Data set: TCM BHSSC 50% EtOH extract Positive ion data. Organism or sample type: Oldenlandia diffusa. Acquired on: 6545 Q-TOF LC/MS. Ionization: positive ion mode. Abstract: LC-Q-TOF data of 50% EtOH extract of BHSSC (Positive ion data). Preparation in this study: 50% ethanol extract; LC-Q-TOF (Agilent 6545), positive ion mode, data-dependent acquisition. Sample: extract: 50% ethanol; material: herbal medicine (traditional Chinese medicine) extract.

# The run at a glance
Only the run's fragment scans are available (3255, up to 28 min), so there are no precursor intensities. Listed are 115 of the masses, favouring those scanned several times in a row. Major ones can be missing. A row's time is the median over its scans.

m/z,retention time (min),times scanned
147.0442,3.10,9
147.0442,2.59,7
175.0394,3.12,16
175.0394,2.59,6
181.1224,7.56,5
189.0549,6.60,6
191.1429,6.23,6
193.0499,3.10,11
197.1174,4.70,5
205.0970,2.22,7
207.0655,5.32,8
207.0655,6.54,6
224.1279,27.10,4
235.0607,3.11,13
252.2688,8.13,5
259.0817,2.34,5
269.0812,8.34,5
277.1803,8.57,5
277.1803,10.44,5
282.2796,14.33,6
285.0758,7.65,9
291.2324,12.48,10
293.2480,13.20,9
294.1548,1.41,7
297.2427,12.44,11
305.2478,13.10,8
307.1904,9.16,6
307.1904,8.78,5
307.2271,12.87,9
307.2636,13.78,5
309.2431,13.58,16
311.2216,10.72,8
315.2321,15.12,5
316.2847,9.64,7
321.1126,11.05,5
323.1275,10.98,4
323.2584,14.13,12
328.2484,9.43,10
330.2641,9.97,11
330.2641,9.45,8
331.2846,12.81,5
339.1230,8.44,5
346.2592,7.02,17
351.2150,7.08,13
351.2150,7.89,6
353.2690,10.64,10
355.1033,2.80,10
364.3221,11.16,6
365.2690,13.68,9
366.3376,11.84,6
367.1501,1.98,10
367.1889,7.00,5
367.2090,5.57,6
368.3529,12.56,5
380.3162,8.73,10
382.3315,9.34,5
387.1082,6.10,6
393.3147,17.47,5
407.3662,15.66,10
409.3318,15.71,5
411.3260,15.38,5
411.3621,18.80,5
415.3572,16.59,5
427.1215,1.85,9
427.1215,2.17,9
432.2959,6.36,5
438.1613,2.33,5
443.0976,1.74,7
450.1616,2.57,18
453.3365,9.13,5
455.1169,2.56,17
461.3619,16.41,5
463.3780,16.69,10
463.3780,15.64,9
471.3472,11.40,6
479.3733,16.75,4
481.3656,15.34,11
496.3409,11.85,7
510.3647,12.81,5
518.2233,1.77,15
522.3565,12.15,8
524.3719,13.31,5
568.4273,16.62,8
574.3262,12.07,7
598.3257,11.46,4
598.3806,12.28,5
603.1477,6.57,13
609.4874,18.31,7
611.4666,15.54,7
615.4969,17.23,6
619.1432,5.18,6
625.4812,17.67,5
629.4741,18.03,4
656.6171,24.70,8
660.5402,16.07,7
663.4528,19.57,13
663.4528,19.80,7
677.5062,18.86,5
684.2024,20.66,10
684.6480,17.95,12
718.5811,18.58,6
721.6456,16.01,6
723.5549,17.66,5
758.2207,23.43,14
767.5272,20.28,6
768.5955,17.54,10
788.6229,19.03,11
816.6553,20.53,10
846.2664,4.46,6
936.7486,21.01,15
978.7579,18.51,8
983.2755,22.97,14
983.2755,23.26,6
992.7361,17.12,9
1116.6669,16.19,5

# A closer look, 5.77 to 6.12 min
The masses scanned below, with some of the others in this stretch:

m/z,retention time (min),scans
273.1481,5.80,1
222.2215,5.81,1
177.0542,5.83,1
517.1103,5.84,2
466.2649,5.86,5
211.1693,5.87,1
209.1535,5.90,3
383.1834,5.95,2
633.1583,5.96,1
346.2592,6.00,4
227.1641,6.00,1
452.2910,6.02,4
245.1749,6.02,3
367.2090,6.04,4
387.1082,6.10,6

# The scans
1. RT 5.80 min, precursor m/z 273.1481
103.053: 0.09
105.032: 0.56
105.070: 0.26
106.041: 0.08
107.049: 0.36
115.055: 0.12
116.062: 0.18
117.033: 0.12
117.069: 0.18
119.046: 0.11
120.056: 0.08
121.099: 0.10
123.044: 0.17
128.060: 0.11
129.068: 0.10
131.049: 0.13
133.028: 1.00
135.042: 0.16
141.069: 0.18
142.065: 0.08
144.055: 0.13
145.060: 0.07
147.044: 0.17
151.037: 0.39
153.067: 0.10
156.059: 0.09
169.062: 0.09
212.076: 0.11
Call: Ion formula probably C17H21O3+. (p = 0.84).
Fragment ions:
- 105.032 C7H5O+
- 105.070 C8H9+
- 107.049 C7H7O+
- 116.062 C9H8+•
- 117.033 C8H5O+
- 117.069 C9H9+
- 123.044 C7H7O2+
- 131.049 C9H7O+
- 133.028 C8H5O2+
- 141.069 C11H9+
- 147.044 C9H7O2+

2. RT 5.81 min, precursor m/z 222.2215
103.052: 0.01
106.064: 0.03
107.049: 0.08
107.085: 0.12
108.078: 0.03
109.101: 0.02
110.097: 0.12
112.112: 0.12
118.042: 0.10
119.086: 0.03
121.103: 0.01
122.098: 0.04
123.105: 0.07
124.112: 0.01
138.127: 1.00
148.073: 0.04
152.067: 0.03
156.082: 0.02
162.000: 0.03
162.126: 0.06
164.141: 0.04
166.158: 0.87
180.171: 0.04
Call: C15H28N+; most likely C15H27N as [M+H]+. No structure assigned. (p = 0.91).
Fragment ions:
- 107.085 C8H11+
- 110.097 C7H12N+
- 112.112 C7H14N+
- 138.127 C9H16N+ (loss of C6H12)
- 166.158 C11H20N+ (loss of C4H8)

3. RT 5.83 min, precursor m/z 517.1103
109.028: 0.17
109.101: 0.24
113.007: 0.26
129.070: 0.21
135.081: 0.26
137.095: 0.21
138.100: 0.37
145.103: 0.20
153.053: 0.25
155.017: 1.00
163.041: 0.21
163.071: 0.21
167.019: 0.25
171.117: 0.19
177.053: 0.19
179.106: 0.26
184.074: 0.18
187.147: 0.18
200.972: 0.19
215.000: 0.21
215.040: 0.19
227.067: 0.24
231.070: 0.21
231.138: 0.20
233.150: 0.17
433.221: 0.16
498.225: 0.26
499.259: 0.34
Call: Fragments with one fitting formula: 129.070 C10H9+, 109.101 C8H13+. Formula: undetermined. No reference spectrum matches.

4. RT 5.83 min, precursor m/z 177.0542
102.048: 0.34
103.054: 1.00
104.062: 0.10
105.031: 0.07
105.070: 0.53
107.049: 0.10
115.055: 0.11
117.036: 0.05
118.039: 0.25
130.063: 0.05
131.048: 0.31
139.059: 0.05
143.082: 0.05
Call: C10H9O3+; most likely C10H8O3 as [M+H]+. No structure assigned. (p = 0.94).
Fragment ions:
- 103.054 C8H7+ (loss of C2H2O3)
- 105.070 C8H9+ (loss of C2O3)
- 107.049 C7H7O+ (loss of C3H2O2)
- 115.055 C9H7+ (loss of CH2O3)

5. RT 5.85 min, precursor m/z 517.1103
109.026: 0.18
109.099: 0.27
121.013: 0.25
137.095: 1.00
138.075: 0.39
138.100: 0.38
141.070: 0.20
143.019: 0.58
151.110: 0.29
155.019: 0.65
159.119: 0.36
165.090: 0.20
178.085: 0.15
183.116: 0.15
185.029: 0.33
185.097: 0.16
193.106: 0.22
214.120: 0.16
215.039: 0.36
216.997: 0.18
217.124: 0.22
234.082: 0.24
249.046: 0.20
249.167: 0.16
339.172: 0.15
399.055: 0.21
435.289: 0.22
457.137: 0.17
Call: Fragments with one fitting formula: 141.070 C11H9+. Formula: undetermined. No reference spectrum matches.

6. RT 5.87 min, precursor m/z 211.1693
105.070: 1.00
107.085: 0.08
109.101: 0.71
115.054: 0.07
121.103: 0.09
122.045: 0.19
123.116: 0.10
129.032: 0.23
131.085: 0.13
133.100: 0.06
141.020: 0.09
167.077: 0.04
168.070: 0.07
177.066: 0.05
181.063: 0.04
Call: Composition C13H23O2+; not identified further. (p = 0.98).
Candidates for C13H22O2 [M+H]+, with the chance of each:
- 4-(3-hydroxybutyl)-3,5,5-trimethylcyclohex-2-en-1-one, CC1=CC(=O)CC(C)(C)C1CCC(C)O: 0.05
- not listed: 0.95
Fragment ions:
- 105.070 C8H9+
- 107.085 C8H11+
- 109.101 C8H13+
- 123.116 C9H15+ (loss of C4H8O2)
- 131.085 C10H11+

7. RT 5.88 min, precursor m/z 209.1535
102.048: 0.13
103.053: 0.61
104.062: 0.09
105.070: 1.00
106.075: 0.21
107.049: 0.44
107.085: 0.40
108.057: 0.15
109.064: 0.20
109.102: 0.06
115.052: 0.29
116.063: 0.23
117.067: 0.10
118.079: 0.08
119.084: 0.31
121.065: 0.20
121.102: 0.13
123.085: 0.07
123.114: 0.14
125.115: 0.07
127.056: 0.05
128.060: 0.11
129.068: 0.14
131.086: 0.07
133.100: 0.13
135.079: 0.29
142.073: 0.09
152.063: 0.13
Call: C13H21O2+; most likely C13H20O2 as [M+H]+. No structure assigned. (p = 0.92).
Fragment ions:
- 103.053 C8H7+
- 105.070 C8H9+
- 107.049 C7H7O+
- 107.085 C8H11+
- 108.057 C7H8O+•
- 109.064 C7H9O+
- 109.102 C8H13+
- 119.084 C9H11+ (loss of C4H10O2)
- 121.065 C8H9O+ (loss of C5H12O)
- 131.086 C10H11+
- 135.079 C9H11O+ (loss of C4H10O)

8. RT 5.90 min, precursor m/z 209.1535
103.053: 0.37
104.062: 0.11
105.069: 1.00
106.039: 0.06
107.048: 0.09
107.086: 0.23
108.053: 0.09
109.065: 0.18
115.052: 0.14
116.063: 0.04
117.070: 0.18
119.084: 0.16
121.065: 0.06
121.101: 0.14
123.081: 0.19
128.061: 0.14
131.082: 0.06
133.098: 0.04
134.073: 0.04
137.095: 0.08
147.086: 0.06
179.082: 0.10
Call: C13H21O2+; most likely C13H20O2 as [M+H]+. No structure assigned. (p = 0.93).
Fragment ions:
- 103.053 C8H7+
- 104.062 C8H8+•
- 105.069 C8H9+
- 107.048 C7H7O+
- 107.086 C8H11+
- 109.065 C7H9O+
- 121.065 C8H9O+ (loss of C5H12O)
- 123.081 C8H11O+ (loss of C5H10O)

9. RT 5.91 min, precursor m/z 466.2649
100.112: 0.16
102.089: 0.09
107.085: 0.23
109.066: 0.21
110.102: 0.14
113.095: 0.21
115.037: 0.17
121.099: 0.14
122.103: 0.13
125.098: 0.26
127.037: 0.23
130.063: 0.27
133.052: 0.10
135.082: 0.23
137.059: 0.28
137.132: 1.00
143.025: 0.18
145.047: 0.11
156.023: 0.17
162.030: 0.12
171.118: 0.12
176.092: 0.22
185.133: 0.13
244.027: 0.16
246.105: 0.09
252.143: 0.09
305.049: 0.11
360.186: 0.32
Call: Ion formula probably C21H40NO10+. (p = 0.76).
Fragment ions:
- 107.085 C8H11+
- 113.095 C7H13O+
- 137.059 C8H9O2+
- 137.132 C10H17+
- 162.030 C9H6O3+•
- 176.092 C7H14NO4+
- 252.143 C10H22NO6+
- 360.186 C13H30NO10+

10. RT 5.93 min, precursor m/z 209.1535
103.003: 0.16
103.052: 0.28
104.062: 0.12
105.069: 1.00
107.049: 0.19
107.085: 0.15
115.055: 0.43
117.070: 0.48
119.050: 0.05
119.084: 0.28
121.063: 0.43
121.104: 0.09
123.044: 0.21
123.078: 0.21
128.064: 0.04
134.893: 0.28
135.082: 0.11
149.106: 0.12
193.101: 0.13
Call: C13H21O2+; most likely C13H20O2 as [M+H]+. No structure assigned. Much of the strong signal is not assigned to this ion.

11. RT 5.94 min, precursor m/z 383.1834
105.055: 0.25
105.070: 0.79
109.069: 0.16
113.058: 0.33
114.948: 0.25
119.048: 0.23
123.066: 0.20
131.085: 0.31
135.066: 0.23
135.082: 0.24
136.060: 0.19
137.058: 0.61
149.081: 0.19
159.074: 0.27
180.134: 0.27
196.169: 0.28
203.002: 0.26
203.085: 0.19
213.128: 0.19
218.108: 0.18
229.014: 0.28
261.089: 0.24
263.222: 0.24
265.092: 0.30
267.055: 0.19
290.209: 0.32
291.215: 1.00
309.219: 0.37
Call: Fragments with one fitting formula: 131.085 C10H11+, 105.070 C8H9+. Formula: undetermined. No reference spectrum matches.

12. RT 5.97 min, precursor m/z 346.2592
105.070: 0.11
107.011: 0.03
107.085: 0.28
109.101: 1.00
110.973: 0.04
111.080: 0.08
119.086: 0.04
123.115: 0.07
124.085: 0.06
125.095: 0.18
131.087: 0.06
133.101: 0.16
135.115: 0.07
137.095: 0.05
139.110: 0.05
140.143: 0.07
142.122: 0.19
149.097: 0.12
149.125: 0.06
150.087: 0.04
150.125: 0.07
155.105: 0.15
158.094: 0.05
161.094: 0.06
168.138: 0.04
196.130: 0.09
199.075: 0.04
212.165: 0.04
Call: C18H36NO5+; most likely C18H35NO5 as [M+H]+. No structure assigned. (p = 0.78).
Fragment ions:
- 105.070 C8H9+
- 107.085 C8H11+
- 109.101 C8H13+
- 111.080 C7H11O+
- 140.143 C9H18N+
- 142.122 C8H16NO+

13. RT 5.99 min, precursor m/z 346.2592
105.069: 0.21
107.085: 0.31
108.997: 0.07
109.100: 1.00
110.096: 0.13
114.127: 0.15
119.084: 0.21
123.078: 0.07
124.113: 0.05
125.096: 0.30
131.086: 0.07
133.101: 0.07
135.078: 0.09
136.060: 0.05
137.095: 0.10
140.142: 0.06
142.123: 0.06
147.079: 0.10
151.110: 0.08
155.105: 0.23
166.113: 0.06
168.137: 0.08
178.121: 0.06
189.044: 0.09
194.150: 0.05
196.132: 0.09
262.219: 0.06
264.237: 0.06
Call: Composition C18H36NO5+; not identified further. (p = 0.96).
Fragment ions:
- 105.069 C8H9+
- 107.085 C8H11+
- 109.100 C8H13+
- 125.096 C8H13O+
- 131.086 C10H11+
- 137.095 C9H13O+
- 151.110 C10H15O+
- 168.137 C10H18NO+
- 178.121 C11H16NO+

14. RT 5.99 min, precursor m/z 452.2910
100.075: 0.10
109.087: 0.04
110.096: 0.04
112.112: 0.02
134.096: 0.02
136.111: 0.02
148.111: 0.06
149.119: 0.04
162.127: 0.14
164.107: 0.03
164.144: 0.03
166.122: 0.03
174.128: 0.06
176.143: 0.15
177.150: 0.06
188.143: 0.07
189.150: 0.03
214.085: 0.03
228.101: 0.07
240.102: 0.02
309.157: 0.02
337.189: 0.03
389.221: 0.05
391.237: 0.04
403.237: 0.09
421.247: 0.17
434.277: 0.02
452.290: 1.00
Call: C27H38N3O3+; most likely C27H37N3O3 as [M+H]+. No structure assigned. (p = 0.84).
Fragment ions:
- 100.075 C5H10NO+
- 110.096 C7H12N+
- 112.112 C7H14N+
- 134.096 C9H12N+
- 136.111 C9H14N+
- 148.111 C10H14N+
- 149.119 C10H15N+•
- 162.127 C11H16N+
- 164.107 C10H14NO+
- 164.144 C11H18N+
- 166.122 C10H16NO+
- 174.128 C12H16N+
- 176.143 C12H18N+
- 177.150 C12H19N+•
- 188.143 C13H18N+
- 189.150 C13H19N+•
- 214.085 C13H12NO2+
- 228.101 C14H14NO2+
- 240.102 C15H14NO2+
- 309.157 C19H21N2O2+
- 337.189 C21H25N2O2+
- 389.221 C25H29N2O2+
- 391.237 C25H31N2O2+ (loss of C2H7NO)
- 403.237 C26H31N2O2+
- 421.247 C26H33N2O3+ (loss of CH5N)
- 434.277 C27H36N3O2+ (loss of H2O)
- 452.290 C27H38N3O3+ (precursor)

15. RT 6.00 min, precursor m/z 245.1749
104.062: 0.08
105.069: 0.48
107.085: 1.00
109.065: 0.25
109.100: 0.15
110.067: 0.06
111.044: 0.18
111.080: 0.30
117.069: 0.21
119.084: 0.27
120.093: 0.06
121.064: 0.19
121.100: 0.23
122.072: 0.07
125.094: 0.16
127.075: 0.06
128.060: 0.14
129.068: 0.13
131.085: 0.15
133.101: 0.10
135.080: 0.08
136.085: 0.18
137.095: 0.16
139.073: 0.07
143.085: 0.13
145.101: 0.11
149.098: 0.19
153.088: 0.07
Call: C13H25O4+; most likely C13H24O4 as [M+H]+. No structure assigned. (p = 0.73).
Fragment ions:
- 105.069 C8H9+
- 107.085 C8H11+
- 109.065 C7H9O+
- 109.100 C8H13+
- 111.044 C6H7O2+
- 111.080 C7H11O+
- 117.069 C9H9+
- 121.064 C8H9O+
- 127.075 C7H11O2+
- 131.085 C10H11+
- 143.085 C11H11+
- 145.101 C11H13+

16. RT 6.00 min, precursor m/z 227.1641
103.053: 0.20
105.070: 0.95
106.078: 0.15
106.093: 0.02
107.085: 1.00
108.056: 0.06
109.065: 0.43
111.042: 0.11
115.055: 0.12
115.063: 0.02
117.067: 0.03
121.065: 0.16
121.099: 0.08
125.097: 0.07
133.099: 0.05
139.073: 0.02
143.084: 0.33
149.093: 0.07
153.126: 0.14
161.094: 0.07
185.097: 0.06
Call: Elutes with scan 15, and the two masses fit one molecule, C13H24O4, as [M+H]+ there and [M+H-H2O]+ here. So this ion is probably C13H23O3+.
Fragment ions:
- 103.053 C8H7+
- 105.070 C8H9+
- 106.078 C8H10+•
- 107.085 C8H11+
- 109.065 C7H9O+
- 121.065 C8H9O+
- 143.084 C11H11+
- 153.126 C10H17O+ (loss of C3H6O2)

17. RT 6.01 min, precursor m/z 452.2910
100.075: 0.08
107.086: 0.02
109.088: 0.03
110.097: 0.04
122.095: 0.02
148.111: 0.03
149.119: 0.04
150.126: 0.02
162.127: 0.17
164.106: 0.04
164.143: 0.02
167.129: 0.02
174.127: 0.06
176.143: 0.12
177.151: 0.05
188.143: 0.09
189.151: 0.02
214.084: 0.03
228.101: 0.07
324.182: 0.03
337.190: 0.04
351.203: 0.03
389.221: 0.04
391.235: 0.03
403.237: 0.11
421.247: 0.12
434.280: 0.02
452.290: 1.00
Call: C27H38N3O3+; most likely C27H37N3O3 as [M+H]+. No structure assigned. (p = 0.84).
Fragment ions:
- 100.075 C5H10NO+
- 110.097 C7H12N+
- 148.111 C10H14N+
- 149.119 C10H15N+•
- 162.127 C11H16N+
- 164.106 C10H14NO+
- 164.143 C11H18N+
- 174.127 C12H16N+
- 176.143 C12H18N+
- 177.151 C12H19N+•
- 188.143 C13H18N+
- 189.151 C13H19N+•
- 228.101 C14H14NO2+
- 324.182 C20H24N2O2+•
- 337.190 C21H25N2O2+
- 389.221 C25H29N2O2+
- 391.235 C25H31N2O2+ (loss of C2H7NO)
- 403.237 C26H31N2O2+
- 421.247 C26H33N2O3+ (loss of CH5N)
- 434.280 C27H36N3O2+ (loss of H2O)
- 452.290 C27H38N3O3+ (precursor)

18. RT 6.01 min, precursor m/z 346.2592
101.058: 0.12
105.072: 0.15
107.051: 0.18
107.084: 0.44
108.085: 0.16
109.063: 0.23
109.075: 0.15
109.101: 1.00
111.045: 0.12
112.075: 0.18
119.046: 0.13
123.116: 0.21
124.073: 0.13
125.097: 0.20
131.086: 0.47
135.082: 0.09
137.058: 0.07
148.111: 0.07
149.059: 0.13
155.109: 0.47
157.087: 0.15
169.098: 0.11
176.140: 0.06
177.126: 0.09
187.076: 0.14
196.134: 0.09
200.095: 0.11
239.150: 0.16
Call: Composition C18H36NO5+; not identified further. (p = 0.96).
Fragment ions:
- 107.084 C8H11+
- 109.063 C7H9O+
- 109.101 C8H13+
- 112.075 C6H10NO+
- 123.116 C9H15+
- 131.086 C10H11+
- 137.058 C8H9O2+
- 148.111 C10H14N+
- 149.059 C9H9O2+
- 157.087 C11H11N+•
- 177.126 C12H17O+

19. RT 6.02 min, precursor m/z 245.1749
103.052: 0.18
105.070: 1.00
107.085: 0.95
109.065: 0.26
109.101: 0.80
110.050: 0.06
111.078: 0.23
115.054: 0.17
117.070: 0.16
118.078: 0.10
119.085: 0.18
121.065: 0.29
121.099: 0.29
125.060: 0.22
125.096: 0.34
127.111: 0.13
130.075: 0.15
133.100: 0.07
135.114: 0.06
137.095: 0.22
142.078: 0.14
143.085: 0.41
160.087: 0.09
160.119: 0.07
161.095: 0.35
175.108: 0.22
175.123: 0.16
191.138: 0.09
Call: Ion formula probably C13H25O4+. (p = 0.89).
Fragment ions:
- 105.070 C8H9+
- 107.085 C8H11+
- 109.065 C7H9O+
- 109.101 C8H13+
- 115.054 C9H7+
- 117.070 C9H9+
- 118.078 C9H10+•
- 119.085 C9H11+
- 121.065 C8H9O+
- 125.060 C7H9O2+
- 125.096 C8H13O+
- 127.111 C8H15O+
- 143.085 C11H11+
- 161.095 C11H13O+

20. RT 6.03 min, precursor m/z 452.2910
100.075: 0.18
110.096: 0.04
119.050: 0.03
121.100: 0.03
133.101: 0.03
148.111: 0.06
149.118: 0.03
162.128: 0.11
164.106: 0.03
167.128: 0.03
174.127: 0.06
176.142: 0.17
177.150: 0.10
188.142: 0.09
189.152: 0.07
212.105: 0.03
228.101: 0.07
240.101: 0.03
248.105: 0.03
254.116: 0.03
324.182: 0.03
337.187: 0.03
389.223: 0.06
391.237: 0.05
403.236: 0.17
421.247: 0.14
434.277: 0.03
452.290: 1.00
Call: C27H38N3O3+; most likely C27H37N3O3 as [M+H]+. No structure assigned. (p = 0.83).
Fragment ions:
- 100.075 C5H10NO+
- 110.096 C7H12N+
- 148.111 C10H14N+
- 149.118 C10H15N+•
- 162.128 C11H16N+
- 164.106 C10H14NO+
- 174.127 C12H16N+
- 176.142 C12H18N+
- 177.150 C12H19N+•
- 188.142 C13H18N+
- 189.152 C13H19N+•
- 212.105 C14H14NO+
- 228.101 C14H14NO2+
- 240.101 C15H14NO2+
- 248.105 C17H14NO+
- 254.116 C16H16NO2+
- 324.182 C20H24N2O2+•
- 389.223 C25H29N2O2+
- 391.237 C25H31N2O2+ (loss of C2H7NO)
- 403.236 C26H31N2O2+
- 421.247 C26H33N2O3+ (loss of CH5N)
- 434.277 C27H36N3O2+ (loss of H2O)
- 452.290 C27H38N3O3+ (precursor)

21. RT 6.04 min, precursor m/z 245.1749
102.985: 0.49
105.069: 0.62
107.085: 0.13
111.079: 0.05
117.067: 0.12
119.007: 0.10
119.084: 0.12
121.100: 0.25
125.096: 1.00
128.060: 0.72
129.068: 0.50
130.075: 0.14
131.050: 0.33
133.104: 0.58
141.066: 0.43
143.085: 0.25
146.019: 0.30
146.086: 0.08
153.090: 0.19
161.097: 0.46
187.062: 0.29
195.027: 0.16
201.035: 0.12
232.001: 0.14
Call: Ion formula probably C13H25O4+. Much of the strong signal is not assigned to this ion.

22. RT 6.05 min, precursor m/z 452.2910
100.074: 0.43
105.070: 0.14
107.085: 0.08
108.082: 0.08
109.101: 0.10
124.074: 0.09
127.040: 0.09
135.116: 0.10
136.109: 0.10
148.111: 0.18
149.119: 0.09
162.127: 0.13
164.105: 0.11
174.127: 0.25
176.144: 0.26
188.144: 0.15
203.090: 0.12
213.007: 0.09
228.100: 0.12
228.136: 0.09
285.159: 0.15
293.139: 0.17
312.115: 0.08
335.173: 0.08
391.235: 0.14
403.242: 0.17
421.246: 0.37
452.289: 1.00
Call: C27H38N3O3+; most likely C27H37N3O3 as [M+H]+. No structure assigned. A better scan would help confirm this. (p = 0.78).
Fragment ions:
- 105.070 C8H9+
- 107.085 C8H11+
- 109.101 C8H13+
- 124.074 C7H10NO+
- 135.116 C10H15+
- 148.111 C10H14N+
- 149.119 C10H15N+•
- 162.127 C11H16N+
- 174.127 C12H16N+
- 188.144 C13H18N+
- 285.159 C17H21N2O2+
- 293.139 C19H19NO2+•
- 335.173 C21H23N2O2+
- 391.235 C25H31N2O2+ (loss of C2H7NO)
- 421.246 C26H33N2O3+ (loss of CH5N)
- 452.289 C27H38N3O3+ (precursor)

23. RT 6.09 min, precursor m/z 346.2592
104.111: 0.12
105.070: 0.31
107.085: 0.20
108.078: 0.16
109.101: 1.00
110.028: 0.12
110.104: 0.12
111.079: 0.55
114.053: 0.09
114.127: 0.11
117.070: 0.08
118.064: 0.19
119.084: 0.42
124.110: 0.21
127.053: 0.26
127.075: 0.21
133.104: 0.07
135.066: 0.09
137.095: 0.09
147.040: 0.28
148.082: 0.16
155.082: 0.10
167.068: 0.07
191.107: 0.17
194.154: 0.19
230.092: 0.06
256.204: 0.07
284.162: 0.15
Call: Ion formula probably C18H36NO5+. Much of the strong signal is not assigned to this ion.

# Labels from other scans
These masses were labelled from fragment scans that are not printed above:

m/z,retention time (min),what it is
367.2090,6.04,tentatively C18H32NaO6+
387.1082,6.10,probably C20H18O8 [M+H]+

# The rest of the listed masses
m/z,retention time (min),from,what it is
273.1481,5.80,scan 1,tentatively C17H21O3+
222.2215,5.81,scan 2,probably C15H27N [M+H]+
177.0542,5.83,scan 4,probably C10H8O3 [M+H]+
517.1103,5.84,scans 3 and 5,unlabelled
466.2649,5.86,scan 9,tentatively C21H40NO10+
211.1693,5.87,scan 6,C13H23O2+
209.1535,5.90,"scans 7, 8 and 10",probably C13H20O2 [M+H]+
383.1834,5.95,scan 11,unlabelled
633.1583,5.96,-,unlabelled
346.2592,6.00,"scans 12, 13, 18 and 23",probably C18H35NO5 [M+H]+
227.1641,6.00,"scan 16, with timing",probably [M+H-H2O]+ of the molecule that gives 245.1749 (C13H24O4)
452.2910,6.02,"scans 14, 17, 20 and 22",probably C27H37N3O3 [M+H]+
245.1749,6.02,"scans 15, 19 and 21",probably C13H24O4 [M+H]+

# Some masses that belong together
- At 6.02 min, 2 masses probably come from one molecule, C13H24O4: 245.1749 [M+H]+ and 227.1641 [M+H-H2O]+.